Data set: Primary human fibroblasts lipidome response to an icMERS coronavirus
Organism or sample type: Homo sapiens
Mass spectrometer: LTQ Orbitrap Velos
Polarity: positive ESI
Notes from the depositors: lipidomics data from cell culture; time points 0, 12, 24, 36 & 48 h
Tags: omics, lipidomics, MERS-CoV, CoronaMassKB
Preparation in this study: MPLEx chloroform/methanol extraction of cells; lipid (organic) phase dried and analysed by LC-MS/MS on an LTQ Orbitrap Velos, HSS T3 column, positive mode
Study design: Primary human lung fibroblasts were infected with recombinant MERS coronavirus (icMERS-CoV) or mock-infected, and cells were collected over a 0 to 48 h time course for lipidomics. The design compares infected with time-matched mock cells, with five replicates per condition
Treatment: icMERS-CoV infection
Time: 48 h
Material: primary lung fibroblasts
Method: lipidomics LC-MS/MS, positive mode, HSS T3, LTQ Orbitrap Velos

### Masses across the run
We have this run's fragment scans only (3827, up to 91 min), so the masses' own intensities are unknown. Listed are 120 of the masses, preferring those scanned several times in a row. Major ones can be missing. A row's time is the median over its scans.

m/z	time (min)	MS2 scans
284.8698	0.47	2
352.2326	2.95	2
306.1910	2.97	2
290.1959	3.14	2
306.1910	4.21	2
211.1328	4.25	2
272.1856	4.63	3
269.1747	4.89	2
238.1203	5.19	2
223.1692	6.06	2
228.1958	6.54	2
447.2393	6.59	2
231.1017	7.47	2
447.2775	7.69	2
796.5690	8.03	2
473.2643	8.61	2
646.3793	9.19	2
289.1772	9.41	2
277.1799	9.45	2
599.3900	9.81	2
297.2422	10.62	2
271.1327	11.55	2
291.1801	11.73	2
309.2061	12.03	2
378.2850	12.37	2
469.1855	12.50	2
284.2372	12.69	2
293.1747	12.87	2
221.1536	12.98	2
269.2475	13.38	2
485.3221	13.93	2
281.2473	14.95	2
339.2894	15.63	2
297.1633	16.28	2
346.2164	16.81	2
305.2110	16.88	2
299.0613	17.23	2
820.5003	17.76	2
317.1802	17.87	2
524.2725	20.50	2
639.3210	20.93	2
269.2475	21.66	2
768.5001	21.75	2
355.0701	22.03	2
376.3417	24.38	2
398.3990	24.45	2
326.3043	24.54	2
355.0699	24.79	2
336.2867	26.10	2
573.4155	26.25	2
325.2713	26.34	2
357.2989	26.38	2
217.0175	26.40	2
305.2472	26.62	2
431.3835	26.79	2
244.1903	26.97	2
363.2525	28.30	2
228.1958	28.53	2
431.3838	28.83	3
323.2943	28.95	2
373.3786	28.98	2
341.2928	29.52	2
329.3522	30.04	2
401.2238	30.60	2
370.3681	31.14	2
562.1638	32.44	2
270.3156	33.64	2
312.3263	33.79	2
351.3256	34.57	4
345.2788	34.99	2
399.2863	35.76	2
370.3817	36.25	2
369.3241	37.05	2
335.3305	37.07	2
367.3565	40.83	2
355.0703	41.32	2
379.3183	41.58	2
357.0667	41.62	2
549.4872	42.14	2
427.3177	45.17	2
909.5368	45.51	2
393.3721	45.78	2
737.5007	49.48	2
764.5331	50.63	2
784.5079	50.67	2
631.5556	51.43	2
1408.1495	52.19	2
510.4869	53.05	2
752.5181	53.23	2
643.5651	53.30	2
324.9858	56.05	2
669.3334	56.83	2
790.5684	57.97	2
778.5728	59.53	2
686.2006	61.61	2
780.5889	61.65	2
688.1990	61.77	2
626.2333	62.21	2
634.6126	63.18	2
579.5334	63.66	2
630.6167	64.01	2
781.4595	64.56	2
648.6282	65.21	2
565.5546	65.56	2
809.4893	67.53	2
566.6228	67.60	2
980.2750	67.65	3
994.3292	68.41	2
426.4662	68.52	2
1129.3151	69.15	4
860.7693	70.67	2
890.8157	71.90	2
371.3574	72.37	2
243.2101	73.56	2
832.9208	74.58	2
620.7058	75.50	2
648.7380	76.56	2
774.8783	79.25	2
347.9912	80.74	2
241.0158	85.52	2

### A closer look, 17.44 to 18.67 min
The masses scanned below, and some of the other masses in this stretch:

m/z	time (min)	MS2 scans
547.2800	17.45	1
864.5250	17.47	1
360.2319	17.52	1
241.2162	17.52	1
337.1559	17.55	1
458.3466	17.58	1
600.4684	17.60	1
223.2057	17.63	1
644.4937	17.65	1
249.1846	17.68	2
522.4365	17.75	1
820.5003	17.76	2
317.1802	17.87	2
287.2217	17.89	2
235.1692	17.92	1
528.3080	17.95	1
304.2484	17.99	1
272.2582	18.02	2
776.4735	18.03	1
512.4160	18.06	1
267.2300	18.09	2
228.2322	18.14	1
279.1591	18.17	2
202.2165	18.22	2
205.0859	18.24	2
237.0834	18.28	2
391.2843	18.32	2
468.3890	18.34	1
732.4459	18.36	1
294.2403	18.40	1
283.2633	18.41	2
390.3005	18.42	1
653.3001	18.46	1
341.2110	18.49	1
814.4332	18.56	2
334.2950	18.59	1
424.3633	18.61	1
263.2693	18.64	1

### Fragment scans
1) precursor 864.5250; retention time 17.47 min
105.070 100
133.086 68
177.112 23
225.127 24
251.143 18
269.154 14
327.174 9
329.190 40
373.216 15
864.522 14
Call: Low-mass fragments fit 133.086 C6H13O3+, 105.070 C8H9+. Often a marker: 133.086 (polyethylene glycol unit); isomers are possible. No confident formula. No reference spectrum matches.

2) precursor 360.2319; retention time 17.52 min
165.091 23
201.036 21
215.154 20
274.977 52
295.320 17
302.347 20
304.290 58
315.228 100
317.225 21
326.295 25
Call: Neutral losses: HNCO to 317.225. No confident formula. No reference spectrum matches.

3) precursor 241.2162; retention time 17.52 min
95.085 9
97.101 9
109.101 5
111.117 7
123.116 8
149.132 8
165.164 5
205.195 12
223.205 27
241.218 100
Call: Neutral losses: H2O to 223.205, 2 H2O to 205.195. Low-mass fragments fit 165.164 C12H21+, 123.116 C9H15+, 111.117 C8H15+, 97.101 C7H13+, 95.085 C7H11+. Ranked ion formulas (unconfirmed): C15H29O2+ 0.96. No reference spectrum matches.

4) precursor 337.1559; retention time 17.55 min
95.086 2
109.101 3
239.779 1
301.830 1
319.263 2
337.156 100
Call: Tentative composition C23H22NaO+. Another ion of the same compound would help confirm this.

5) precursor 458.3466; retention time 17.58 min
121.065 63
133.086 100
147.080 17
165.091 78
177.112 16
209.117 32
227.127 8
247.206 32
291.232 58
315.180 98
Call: Likely formula C25H44O6 ([M+NH4]+, ion C25H48NO6+). Confidence 1.00. Likely class: Benzene and substituted derivatives.
Candidates for C25H44O6 [M+NH4]+, with the chance of each:
  CCCCCCC(C)(C)c1ccc(OCCOCCOCCOCCOCCO)cc1 0.43
  CCCCCCCCCc1ccc(OCCOCCOCCOCCOCCO)cc1 0.11
  CCCCCC(C)(CC)c1ccc(OCCOCCOCCOCCOCCO)cc1 0.04
  CCC(C)CCC(CC)c1ccc(OCCOCCOCCOCCOCCO)cc1 0.04
  not listed 0.38

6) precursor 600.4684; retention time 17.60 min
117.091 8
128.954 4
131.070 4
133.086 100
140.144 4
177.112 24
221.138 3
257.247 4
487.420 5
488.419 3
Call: Likely Polidocanol, CCCCCCCCCCCCOCCOCCOCCOCCOCCOCCOCCOCCOCCO or a close isomer (C30H62O10, [M+NH4]+). Confidence 0.88. Likely class: Organooxygen compounds.

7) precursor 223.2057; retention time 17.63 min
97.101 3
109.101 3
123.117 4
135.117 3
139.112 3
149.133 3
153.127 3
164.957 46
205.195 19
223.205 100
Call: Neutral losses: H2O to 205.195. Likely formula C15H26O ([M+H]+, ion C15H27O+).

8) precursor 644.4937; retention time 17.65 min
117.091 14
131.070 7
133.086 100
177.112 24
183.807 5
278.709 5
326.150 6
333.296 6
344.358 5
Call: Tentatively CCCCCCCCCCCCOCCOCCOCCOCCOCCOCCOCCOCCOCCOCCO or a related isomer (C32H66O11, [M+NH4]+). Confidence 0.54. Likely class: Organooxygen compounds.

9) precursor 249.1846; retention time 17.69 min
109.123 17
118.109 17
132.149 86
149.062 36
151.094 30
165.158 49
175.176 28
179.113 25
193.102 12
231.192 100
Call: Composition C16H25O2+; not identified further. This scan alone may not settle the call. Some main peaks are unassigned, so the spectrum may be mixed.

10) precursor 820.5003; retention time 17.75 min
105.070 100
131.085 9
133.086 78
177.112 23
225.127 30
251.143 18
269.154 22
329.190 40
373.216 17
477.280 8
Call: Low-mass fragments fit 133.086 C6H13O3+, 131.085 C10H11+, 105.070 C8H9+. Often a marker: 133.086 (polyethylene glycol unit); isomers are possible. No confident formula. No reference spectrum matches.

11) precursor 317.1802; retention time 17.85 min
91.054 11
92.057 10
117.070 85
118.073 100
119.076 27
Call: Low-mass fragments fit 117.070 C9H9+, 91.054 C7H7+. No confident formula. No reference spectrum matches.

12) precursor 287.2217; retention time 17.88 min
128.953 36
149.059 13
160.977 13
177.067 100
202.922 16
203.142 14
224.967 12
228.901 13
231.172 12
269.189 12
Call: Tentative composition C16H31O4+. This scan alone may not settle the call.

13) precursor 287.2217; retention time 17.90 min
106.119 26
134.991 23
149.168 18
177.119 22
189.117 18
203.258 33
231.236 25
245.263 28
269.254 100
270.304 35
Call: Tentative composition C16H31O4+. This scan alone may not settle the call. Some main peaks are unassigned, so the spectrum may be mixed.

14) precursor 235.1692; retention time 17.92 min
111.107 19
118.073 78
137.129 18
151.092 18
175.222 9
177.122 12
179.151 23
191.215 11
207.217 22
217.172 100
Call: Composition C15H23O2+; not identified further. This scan alone may not settle the call. Some main peaks are unassigned, so the spectrum may be mixed.

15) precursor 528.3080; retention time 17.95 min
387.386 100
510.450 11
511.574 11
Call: Composition C27H47NO7P+; not identified further. This scan alone may not settle the call. Some main peaks are unassigned, so the spectrum may be mixed.

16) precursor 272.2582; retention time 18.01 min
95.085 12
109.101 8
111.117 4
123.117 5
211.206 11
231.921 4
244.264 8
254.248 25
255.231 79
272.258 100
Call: Neutral losses: NH3 to 255.231, H2O to 254.248, CO to 244.264. Likely formula C16H33NO2 ([M+H]+, ion C16H34NO2+). Confidence 0.95. Likely class: Organonitrogen compounds.

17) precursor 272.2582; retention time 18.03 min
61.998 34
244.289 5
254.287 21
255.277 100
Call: Composition C16H34NO2+; not identified further. Some main peaks are unassigned, so the spectrum may be mixed.

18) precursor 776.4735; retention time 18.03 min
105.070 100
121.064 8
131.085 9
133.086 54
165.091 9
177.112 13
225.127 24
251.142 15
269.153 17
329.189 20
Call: Low-mass fragments fit 133.086 C6H13O3+, 131.085 C10H11+, 105.070 C8H9+. Often a marker: 133.086 (polyethylene glycol unit); isomers are possible. No confident formula. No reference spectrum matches.

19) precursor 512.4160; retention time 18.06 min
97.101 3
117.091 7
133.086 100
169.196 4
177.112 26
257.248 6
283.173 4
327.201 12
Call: Likely formula C26H54O8 ([M+NH4]+, ion C26H58NO8+). Confidence 0.93. Likely class: Organooxygen compounds.
Candidates for C26H54O8 [M+NH4]+, with the chance of each:
  Dodecylheptaglycol, CCCCCCCCCCCCOCCOCCOCCOCCOCCOCCOCCO 0.21
  CCCCCCCCCCC(C)OCCOCCOCCOCCOCCOCCOCCO (in silico) 0.04
  CCCCCCCC(CCCC)OCCOCCOCCOCCOCCOCCOCCO 0.04
  not listed 0.71

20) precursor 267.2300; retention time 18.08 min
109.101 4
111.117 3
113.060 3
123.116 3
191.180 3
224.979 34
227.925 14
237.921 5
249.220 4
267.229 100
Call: Neutral losses: H2O to 249.220. Low-mass fragments fit 123.116 C9H15+, 111.117 C8H15+, 109.101 C8H13+. No confident formula. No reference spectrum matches.

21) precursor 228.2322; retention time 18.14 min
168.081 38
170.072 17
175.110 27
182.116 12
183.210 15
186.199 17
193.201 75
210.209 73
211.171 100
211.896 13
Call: Neutral losses: CH3NO to 183.210. Tentative composition C14H30NO+. This scan alone may not settle the call. Some main peaks are unassigned, so the spectrum may be mixed.

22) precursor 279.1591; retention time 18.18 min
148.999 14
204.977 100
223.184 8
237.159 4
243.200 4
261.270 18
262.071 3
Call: Composition C16H23O4+; not identified further. This scan alone may not settle the call. Some main peaks are unassigned, so the spectrum may be mixed.

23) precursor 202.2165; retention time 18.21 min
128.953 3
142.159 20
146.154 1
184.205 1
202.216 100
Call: Likely formula C12H27NO ([M+H]+, ion C12H28NO+). Confidence 0.87.

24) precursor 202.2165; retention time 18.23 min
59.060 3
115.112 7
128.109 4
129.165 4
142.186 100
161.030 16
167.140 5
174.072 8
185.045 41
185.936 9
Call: Tentative composition C12H28NO+. Some main peaks are unassigned, so the spectrum may be mixed.

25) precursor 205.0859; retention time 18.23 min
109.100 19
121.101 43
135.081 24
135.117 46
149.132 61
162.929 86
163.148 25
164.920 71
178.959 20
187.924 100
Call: Tentative composition C12H13O3+. The call may need more than this one scan.

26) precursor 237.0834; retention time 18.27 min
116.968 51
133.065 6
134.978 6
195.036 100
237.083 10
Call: Reads as inorganic or metal-containing ion. Confidence 0.93.

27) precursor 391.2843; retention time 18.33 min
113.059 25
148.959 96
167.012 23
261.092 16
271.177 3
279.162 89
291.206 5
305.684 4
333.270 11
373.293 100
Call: Tentative composition C24H39O4+. Some main peaks are unassigned, so the spectrum may be mixed.

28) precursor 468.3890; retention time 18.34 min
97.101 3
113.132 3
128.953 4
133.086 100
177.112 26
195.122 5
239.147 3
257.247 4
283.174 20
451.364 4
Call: Tentatively Hexaethylene glycol monododecyl ether, CCCCCCCCCCCCOCCOCCOCCOCCOCCOCCO or a related isomer (C24H50O7, [M+NH4]+). Confidence 0.52. Likely class: Organooxygen compounds.
Candidates for C24H50O7 [M+NH4]+, with the chance of each:
  Hexaethylene glycol monododecyl ether, CCCCCCCCCCCCOCCOCCOCCOCCOCCOCCO 0.41
  not listed 0.59

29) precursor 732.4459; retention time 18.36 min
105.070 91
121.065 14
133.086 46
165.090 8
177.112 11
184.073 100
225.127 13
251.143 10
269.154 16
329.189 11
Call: Low-mass fragments fit 133.086 C6H13O3+, 121.065 C8H9O+, 105.070 C8H9+. Often a marker: 133.086 (polyethylene glycol unit); isomers are possible. Ranked ion formulas (unconfirmed): C44H62NO8+ 0.30. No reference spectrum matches.

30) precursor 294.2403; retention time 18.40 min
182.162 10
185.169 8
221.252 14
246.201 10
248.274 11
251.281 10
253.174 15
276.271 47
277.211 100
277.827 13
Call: Composition C16H33NNaO2+; not identified further. Another ion of the same compound would help confirm this.

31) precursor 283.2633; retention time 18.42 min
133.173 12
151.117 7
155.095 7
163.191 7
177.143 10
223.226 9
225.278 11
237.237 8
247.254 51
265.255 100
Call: Tentative composition C18H35O2+.

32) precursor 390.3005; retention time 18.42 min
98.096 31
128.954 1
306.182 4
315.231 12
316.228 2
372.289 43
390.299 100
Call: Likely formula C24H39NO3 ([M+H]+, ion C24H40NO3+). Confidence 0.93.

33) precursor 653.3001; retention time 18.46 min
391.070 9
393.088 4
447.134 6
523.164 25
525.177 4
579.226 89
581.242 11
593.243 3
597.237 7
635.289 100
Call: Level 4: C29H48O16 | [M+H]+.

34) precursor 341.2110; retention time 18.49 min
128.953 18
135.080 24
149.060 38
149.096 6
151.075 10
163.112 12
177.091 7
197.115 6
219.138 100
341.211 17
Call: Composition C22H29O3+; not identified further. Confidence 1.00.

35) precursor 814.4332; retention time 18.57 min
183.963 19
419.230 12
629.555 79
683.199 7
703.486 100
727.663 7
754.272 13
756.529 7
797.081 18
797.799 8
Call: Tentative composition C51H60NO8+. This scan alone may not settle the call. Some main peaks are unassigned, so the spectrum may be mixed.

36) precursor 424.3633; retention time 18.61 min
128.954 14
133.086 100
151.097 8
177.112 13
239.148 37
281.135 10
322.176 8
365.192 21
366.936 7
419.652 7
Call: Likely Laureth-5, CCCCCCCCCCCCOCCOCCOCCOCCOCCO or a close isomer (C22H46O6, [M+NH4]+). Confidence 0.72. Likely class: Organooxygen compounds. This scan alone may not settle the call.
Candidates for C22H46O6 [M+NH4]+, with the chance of each:
  Laureth-5, CCCCCCCCCCCCOCCOCCOCCOCCOCCO 0.40
  CCCCCCCCCCC(C)OCCOCCOCCOCCOCCO 0.15
  CCCCCCCCCC(CC)OCCOCCOCCOCCOCCO 0.04
  CCCCCCCC(CCCC)OCCOCCOCCOCCOCCO 0.03
  not listed 0.38

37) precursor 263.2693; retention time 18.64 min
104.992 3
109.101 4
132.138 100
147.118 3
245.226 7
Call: Tentative composition C14H35N2O2+. Confidence 0.74.

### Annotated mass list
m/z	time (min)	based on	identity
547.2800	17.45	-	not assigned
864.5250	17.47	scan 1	not assigned
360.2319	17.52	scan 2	not assigned
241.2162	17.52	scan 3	not assigned
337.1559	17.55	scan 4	tentatively C23H22NaO+
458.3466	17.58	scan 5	probably C25H44O6 [M+NH4]+
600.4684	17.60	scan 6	likely Polidocanol or an isomer, C30H62O10 [M+NH4]+, usually a lab contaminant
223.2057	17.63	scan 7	probably C15H26O [M+H]+
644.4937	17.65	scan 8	tentatively CCCCCCCCCCCCOCCOCCOCCOCCOCCOCCOCCOCCOCCOCCO or an isomer, C32H66O11 [M+NH4]+, usually a lab contaminant
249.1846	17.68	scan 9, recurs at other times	probably C16H25O2+ (the spectrum may be mixed) (perhaps background, or a peak's tail)
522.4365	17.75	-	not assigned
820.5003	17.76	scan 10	not assigned
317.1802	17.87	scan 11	not assigned
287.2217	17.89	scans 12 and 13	tentatively C16H31O4+
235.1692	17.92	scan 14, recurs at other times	probably C15H23O2+ (the spectrum may be mixed) (perhaps background, or a peak's tail)
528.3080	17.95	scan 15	probably C27H47NO7P+ (the spectrum may be mixed)
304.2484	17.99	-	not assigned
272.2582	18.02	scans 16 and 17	probably C16H33NO2 [M+H]+
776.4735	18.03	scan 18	not assigned
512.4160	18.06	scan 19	probably C26H54O8 [M+NH4]+
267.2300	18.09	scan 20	not assigned
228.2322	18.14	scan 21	tentatively C14H30NO+ (the spectrum may be mixed)
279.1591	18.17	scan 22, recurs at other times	probably C16H23O4+ (the spectrum may be mixed) (perhaps background, or a peak's tail)
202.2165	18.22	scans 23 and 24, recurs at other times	probably C12H27NO [M+H]+ (perhaps background, or a peak's tail)
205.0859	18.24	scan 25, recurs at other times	tentatively C12H13O3+ (perhaps background, or a peak's tail)
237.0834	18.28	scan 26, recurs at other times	probably an inorganic or metal-containing ion (perhaps background, or a peak's tail)
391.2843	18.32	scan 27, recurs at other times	tentatively C24H39O4+ (the spectrum may be mixed) (perhaps background, or a peak's tail)
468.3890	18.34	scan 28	tentatively Hexaethylene glycol monododecyl ether or an isomer, C24H50O7 [M+NH4]+, usually a lab contaminant
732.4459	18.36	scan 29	not assigned
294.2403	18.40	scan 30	probably C16H33NNaO2+
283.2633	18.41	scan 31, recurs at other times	tentatively C18H35O2+ (perhaps background, or a peak's tail)
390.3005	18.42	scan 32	probably C24H39NO3 [M+H]+
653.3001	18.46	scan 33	probably C29H48O16 [M+H]+
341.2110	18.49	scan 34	C22H29O3+
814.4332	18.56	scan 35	tentatively C51H60NO8+ (the spectrum may be mixed)
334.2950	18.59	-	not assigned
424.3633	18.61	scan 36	likely Laureth-5 or an isomer, C22H46O6 [M+NH4]+, usually a lab contaminant
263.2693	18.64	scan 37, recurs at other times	tentatively C14H35N2O2+ (perhaps background, or a peak's tail)